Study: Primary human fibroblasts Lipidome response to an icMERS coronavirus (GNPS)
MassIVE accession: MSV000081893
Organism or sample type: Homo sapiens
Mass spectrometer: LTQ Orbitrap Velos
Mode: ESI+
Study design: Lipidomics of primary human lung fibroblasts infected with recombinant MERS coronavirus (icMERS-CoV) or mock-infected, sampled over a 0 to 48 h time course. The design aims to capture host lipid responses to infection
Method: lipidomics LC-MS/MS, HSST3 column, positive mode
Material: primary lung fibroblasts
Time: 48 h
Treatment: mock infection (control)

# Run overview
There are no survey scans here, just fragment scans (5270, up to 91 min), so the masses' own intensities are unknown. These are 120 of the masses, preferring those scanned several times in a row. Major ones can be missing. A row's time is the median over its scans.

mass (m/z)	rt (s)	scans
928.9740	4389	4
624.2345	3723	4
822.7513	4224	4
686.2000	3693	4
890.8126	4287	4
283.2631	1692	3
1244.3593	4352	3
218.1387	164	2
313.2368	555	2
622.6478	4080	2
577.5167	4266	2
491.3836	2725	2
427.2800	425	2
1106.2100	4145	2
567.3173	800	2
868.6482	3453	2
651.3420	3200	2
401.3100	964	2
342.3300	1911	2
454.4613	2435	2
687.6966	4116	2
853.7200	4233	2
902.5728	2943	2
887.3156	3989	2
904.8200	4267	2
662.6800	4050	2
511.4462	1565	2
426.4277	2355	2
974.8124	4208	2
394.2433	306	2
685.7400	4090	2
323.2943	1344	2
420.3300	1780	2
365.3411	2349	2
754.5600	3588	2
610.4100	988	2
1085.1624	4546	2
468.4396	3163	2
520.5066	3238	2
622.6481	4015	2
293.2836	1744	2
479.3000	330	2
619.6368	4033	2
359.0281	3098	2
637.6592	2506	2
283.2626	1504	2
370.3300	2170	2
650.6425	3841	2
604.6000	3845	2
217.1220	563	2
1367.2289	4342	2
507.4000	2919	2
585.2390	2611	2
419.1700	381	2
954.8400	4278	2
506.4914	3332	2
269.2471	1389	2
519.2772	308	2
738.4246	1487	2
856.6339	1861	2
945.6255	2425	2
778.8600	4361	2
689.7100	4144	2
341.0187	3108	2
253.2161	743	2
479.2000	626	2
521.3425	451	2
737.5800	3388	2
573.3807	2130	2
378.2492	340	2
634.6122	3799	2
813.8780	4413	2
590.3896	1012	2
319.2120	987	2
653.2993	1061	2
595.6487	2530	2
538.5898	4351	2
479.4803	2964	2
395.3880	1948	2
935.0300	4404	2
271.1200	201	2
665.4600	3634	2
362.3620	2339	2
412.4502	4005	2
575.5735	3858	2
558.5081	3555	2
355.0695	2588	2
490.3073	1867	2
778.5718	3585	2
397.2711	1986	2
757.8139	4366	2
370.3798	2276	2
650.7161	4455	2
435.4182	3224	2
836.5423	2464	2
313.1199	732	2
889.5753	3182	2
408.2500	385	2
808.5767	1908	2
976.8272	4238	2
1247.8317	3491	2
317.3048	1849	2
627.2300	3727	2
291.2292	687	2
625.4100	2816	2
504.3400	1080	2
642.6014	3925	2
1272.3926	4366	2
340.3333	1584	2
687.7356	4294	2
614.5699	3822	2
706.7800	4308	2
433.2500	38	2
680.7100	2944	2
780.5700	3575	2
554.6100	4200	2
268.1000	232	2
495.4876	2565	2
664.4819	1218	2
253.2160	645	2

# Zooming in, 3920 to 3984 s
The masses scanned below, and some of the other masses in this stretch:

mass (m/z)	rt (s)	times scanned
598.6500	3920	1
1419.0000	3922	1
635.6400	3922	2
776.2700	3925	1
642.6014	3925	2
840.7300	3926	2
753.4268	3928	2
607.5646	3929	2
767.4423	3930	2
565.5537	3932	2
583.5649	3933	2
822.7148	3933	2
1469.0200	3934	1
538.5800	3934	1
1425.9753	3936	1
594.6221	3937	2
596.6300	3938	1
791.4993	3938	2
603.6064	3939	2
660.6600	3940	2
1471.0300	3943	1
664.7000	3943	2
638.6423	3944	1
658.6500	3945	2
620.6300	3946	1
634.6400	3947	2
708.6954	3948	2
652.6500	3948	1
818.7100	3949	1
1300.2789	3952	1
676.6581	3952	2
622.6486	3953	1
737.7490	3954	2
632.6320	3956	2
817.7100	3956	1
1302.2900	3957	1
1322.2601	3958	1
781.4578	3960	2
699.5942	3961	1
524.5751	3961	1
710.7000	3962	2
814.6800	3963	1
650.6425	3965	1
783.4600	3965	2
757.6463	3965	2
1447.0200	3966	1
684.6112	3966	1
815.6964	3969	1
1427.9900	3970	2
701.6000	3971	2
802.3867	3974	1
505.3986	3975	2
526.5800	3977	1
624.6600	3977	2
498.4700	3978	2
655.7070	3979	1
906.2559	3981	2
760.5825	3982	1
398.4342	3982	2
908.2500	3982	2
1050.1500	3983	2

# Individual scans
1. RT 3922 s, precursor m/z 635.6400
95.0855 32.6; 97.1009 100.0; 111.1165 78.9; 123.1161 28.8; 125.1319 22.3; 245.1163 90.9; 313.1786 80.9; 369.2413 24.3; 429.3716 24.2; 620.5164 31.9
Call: Fragments with one fitting formula: 125.1319 C9H17+, 123.1161 C9H15+, 111.1165 C8H15+, 97.1009 C7H13+, 95.0855 C7H11+.

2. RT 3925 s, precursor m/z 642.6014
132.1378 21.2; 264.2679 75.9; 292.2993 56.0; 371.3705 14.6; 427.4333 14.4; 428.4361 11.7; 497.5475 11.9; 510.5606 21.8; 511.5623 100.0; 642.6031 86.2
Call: Best ion formula, uncertain: C39H80NO5+. Confidence 0.73.
Peak assignments:
132.1378 C7H18NO+
264.2679 C18H34N+
292.2993 C20H38N+
510.5606 C34H72NO+
642.6031 C39H80NO5+ (precursor)

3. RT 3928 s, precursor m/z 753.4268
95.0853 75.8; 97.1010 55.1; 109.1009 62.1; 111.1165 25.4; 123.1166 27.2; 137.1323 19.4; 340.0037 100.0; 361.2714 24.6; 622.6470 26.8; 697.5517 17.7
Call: Fragments with one fitting formula: 137.1323 C10H17+, 123.1166 C9H15+, 111.1165 C8H15+, 109.1009 C8H13+, 97.1010 C7H13+, 95.0853 C7H11+.

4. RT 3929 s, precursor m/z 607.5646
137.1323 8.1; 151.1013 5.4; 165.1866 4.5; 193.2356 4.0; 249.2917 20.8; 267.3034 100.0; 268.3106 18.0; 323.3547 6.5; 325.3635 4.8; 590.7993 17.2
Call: Best ion formula, uncertain: C39H75O4+. Confidence 0.75.
Peak assignments:
137.1323 C10H17+
267.3034 C19H39+

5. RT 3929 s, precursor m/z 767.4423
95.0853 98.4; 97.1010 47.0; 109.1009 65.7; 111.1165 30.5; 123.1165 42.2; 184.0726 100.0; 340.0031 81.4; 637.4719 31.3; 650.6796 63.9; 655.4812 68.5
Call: Fragments with one fitting formula: 123.1165 C9H15+, 111.1165 C8H15+, 109.1009 C8H13+, 97.1010 C7H13+, 95.0853 C7H11+.

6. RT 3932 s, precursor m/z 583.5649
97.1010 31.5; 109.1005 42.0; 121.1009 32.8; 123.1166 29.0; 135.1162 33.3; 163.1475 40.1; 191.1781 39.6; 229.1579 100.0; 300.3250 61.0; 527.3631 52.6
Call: Fragments with one fitting formula: 163.1475 C12H19+, 135.1162 C10H15+, 123.1166 C9H15+, 121.1009 C9H13+, 97.1010 C7H13+.

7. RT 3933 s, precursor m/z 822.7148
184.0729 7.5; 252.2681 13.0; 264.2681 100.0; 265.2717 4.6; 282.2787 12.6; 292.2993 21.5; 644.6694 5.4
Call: A weak lead: HexCer 44:1;O2, C50H97NO8, [M+H-H2O]+. Confidence 0.51.
Peak assignments:
252.2681 C17H34N+
264.2681 C18H34N+
282.2787 C18H36NO+
292.2993 C20H38N+
644.6694 C44H86NO+

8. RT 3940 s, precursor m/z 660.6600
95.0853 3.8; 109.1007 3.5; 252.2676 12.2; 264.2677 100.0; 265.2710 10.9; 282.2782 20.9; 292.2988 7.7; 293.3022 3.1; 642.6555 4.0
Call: Level 3: Cer 18:1;O2/26:0 | C44H87NO3 | [M+H-H2O]+.
Peak assignments:
252.2676 C17H34N+
264.2677 C18H34N+
282.2782 C18H36NO+
292.2988 C20H38N+

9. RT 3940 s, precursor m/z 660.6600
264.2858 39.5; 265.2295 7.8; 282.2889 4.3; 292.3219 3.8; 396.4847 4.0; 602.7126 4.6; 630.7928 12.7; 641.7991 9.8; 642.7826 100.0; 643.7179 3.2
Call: Ion formula C44H86NO2+; adduct and structure open. A better scan would help confirm this. Some main peaks are unassigned, so the spectrum may be mixed.

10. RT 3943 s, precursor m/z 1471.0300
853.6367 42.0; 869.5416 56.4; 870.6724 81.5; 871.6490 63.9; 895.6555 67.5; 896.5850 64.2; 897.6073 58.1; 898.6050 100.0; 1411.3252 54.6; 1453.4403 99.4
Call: Best ion formula, uncertain: C81H150NO17P2+. Some main peaks are unassigned, so the spectrum may be mixed.

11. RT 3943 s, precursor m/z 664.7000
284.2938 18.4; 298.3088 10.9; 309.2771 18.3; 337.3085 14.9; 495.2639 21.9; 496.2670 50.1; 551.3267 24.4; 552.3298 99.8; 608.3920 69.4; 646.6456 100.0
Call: Reads as inorganic or metal-containing ion. A better scan would help confirm this. Confidence 0.72.

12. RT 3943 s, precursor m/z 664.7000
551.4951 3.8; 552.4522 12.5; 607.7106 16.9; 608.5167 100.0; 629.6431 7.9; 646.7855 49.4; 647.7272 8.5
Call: Reads as inorganic or metal-containing ion. A better scan would help confirm this. Confidence 0.74.

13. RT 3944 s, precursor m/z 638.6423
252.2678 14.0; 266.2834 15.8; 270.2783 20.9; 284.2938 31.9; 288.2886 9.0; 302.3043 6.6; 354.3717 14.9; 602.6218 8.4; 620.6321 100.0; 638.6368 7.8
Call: A weak lead: Cer 41:0;O2, C41H83NO3, [M+H]+. Confidence 0.54.
Peak assignments:
252.2678 C17H34N+
266.2834 C18H36N+
270.2783 C17H36NO+
284.2938 C18H38NO+
288.2886 C17H38NO2+
302.3043 C18H40NO2+
354.3717 C23H48NO+
602.6218 C41H80NO+ (loss of 2 H2O)
620.6321 C41H82NO2+ (loss of H2O)
638.6368 C41H84NO3+ (precursor)

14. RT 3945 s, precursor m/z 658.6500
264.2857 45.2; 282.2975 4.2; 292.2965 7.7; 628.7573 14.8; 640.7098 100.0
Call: Ion formula C44H84NO2+; adduct and structure open. A better scan would help confirm this. Some main peaks are unassigned, so the spectrum may be mixed.

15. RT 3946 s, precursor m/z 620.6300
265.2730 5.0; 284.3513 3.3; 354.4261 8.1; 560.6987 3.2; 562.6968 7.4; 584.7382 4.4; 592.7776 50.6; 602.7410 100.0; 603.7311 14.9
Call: Best ion formula, uncertain: C41H82NO2+. This ion alone may not settle the call.

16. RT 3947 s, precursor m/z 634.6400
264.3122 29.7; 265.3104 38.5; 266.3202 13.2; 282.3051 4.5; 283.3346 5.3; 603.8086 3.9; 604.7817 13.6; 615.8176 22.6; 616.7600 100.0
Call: Reads as inorganic or metal-containing ion. A better scan would help confirm this. Confidence 0.78.

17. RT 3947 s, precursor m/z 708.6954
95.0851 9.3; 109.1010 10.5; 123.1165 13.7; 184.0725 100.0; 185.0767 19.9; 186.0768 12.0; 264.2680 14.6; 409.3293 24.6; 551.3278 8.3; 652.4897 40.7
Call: Fragments with one fitting formula: 123.1165 C9H15+, 109.1010 C8H13+, 95.0851 C7H11+.

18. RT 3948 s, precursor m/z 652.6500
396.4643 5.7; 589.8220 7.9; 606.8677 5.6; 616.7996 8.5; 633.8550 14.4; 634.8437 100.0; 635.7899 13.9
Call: Reads as inorganic or metal-containing ion. A better scan would help confirm this. Confidence 0.69.

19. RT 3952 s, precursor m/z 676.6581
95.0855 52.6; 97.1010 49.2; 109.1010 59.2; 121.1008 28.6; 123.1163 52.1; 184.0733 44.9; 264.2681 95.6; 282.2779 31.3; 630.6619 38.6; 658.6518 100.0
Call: ceramide; Cer 18:1;O2/26:1; C44H85NO3; [M+H]+.
Peak assignments:
95.0855 C7H11+
97.1010 C7H13+
109.1010 C8H13+
121.1008 C9H13+
123.1163 C9H15+
264.2681 C18H34N+
282.2779 C18H36NO+
658.6518 C44H84NO2+ (loss of H2O)

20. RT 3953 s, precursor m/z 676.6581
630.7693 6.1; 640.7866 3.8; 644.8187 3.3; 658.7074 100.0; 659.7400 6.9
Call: Ion formula C44H86NO3+; adduct and structure open. A better scan would help confirm this.

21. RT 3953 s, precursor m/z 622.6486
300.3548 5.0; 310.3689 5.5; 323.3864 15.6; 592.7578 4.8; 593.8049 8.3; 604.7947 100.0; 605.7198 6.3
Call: Best ion formula, uncertain: C41H84NO2+. A better scan would help confirm this.

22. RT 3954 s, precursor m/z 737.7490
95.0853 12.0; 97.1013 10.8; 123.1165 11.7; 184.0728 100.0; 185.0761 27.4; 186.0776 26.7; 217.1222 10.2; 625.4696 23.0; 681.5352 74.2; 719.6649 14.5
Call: Fragments with one fitting formula: 123.1165 C9H15+, 97.1013 C7H13+, 95.0853 C7H11+.

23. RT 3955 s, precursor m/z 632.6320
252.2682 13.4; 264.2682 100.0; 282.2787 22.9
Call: Fragments are those of a ceramide. Mass fits Cer 18:1;O2/24:0, C42H83NO3, as [M+H-H2O]+.
Peak assignments:
252.2682 C17H34N+
264.2682 C18H34N+
282.2787 C18H36NO+

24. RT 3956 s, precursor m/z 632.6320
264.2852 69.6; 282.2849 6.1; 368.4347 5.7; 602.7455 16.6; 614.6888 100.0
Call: Best ion formula, uncertain: C42H82NO2+. A better scan would help confirm this. Some main peaks are unassigned, so the spectrum may be mixed.

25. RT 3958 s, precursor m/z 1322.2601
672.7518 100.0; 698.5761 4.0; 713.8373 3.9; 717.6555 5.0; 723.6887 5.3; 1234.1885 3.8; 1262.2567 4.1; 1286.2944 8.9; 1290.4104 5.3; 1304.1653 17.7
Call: Best ion formula, uncertain: C84H166N2NaO6+. This ion alone may not settle the call. Some main peaks are unassigned, so the spectrum may be mixed.

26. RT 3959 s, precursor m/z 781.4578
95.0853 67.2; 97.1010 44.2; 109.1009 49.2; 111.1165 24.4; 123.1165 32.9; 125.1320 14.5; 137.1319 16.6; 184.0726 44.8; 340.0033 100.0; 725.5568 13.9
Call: Fragments with one fitting formula: 137.1319 C10H17+, 125.1320 C9H17+, 123.1165 C9H15+, 111.1165 C8H15+, 109.1009 C8H13+, 97.1010 C7H13+, 95.0853 C7H11+.

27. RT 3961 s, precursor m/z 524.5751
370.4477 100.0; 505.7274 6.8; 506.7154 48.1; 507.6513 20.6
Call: Best ion formula, uncertain: C35H74NO+.

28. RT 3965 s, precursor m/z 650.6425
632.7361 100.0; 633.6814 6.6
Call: Best ion formula, uncertain: C42H84NO3+. A better scan would help confirm this.

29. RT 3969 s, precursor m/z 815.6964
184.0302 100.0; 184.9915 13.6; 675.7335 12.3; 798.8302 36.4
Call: A weak lead: SM 42:1;O2, C47H95N2O6P, [M+H]+. Confidence 0.63.

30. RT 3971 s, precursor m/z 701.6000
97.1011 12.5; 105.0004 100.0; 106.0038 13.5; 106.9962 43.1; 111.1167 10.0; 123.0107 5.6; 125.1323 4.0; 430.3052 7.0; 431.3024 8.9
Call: Fragments with one fitting formula: 111.1167 C8H15+, 97.1011 C7H13+.

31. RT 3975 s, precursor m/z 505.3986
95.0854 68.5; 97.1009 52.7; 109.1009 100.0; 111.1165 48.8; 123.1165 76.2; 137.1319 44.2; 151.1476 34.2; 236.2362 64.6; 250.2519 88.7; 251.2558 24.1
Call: Ranked ion formulas (unconfirmed): C30H53N2O4+, score 0.50. Fragments with one fitting formula: 151.1476 C11H19+, 137.1319 C10H17+, 123.1165 C9H15+, 111.1165 C8H15+, 109.1009 C8H13+, 97.1009 C7H13+, 95.0854 C7H11+.

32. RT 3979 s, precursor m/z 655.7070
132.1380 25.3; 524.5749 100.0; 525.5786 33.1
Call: Reads as inorganic or metal-containing ion. Confidence 0.80.

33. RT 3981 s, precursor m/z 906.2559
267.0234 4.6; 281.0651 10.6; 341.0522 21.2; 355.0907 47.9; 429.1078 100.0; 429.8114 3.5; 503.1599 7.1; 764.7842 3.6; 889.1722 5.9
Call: Reads as siloxane background ion. A better scan would help confirm this. Confidence 0.93.

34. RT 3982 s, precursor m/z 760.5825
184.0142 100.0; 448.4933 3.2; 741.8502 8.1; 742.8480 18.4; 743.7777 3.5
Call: Ion formula C42H83NO8P+; adduct and structure open. Confidence 0.94. Likely class: Glycerophospholipids.
Peak assignments:
184.0142 C7H7NO3P+

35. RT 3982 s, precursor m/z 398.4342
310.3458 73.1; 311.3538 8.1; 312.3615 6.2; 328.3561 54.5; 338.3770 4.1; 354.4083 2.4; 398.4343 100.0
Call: Best ion formula, uncertain: C26H56NO+. A better scan would help confirm this. Confidence 0.75.
Peak assignments:
310.3458 C21H44N+ (loss of C5H12O)
312.3615 C21H46N+ (loss of C5H10O)
328.3561 C21H46NO+ (loss of C5H10)
338.3770 C23H48N+ (loss of C3H8O)
398.4343 C26H56NO+ (precursor)

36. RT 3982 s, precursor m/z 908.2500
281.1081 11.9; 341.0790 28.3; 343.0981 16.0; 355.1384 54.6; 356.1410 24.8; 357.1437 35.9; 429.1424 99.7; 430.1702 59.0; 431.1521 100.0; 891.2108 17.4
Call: Reads as siloxane background ion. A better scan would help confirm this. Confidence 0.93.

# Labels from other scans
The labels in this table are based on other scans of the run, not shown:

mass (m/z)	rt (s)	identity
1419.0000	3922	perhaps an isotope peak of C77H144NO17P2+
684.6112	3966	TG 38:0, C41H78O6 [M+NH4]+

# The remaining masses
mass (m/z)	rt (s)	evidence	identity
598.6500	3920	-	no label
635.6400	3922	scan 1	no label
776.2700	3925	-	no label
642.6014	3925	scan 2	tentatively C39H80NO5+
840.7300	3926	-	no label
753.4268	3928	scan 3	no label
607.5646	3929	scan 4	tentatively C39H75O4+
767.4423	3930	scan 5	no label
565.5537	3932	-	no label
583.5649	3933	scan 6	no label
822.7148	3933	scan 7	tentatively HexCer 44:1;O2, C50H97NO8 [M+H-H2O]+
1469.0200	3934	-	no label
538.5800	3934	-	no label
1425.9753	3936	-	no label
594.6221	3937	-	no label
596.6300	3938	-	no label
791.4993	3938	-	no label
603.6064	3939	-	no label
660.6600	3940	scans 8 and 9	Cer 18:1;O2/26:0, C44H87NO3 [M+H-H2O]+
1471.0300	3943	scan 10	tentatively C81H150NO17P2+ (the spectrum may be mixed)
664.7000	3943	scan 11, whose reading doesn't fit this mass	no label
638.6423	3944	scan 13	tentatively Cer 41:0;O2, C41H83NO3 [M+H]+
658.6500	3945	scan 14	probably C44H84NO2+ (the spectrum may be mixed)
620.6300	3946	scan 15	tentatively C41H82NO2+
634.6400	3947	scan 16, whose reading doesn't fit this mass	no label
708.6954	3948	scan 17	no label
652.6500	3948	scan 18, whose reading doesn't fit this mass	no label
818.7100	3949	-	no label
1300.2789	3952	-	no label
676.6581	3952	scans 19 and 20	Cer 18:1;O2/26:1, C44H85NO3 [M+H]+
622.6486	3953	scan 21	tentatively C41H84NO2+
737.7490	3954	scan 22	no label
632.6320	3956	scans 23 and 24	Cer 18:1;O2/24:0, C42H83NO3 [M+H-H2O]+
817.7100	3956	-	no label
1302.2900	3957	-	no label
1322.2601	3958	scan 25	tentatively C84H166N2NaO6+ (the spectrum may be mixed)
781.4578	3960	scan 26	no label
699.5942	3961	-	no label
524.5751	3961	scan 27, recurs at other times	tentatively C35H74NO+ (perhaps background, or a peak's tail)
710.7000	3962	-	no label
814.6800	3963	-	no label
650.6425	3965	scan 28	tentatively C42H84NO3+
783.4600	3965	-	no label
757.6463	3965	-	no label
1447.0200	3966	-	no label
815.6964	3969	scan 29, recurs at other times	tentatively SM 42:1;O2, C47H95N2O6P [M+H]+ (perhaps background, or a peak's tail)
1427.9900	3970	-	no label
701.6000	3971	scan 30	no label
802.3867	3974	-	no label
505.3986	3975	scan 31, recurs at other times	no label (perhaps background, or a peak's tail)
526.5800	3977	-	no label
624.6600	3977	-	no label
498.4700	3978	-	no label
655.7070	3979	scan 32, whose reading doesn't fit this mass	no label
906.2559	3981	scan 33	probably a siloxane background ion
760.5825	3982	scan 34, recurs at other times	C42H83NO8P+ (perhaps background, or a peak's tail)
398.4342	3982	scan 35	tentatively C26H56NO+
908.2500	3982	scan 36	probably a siloxane background ion
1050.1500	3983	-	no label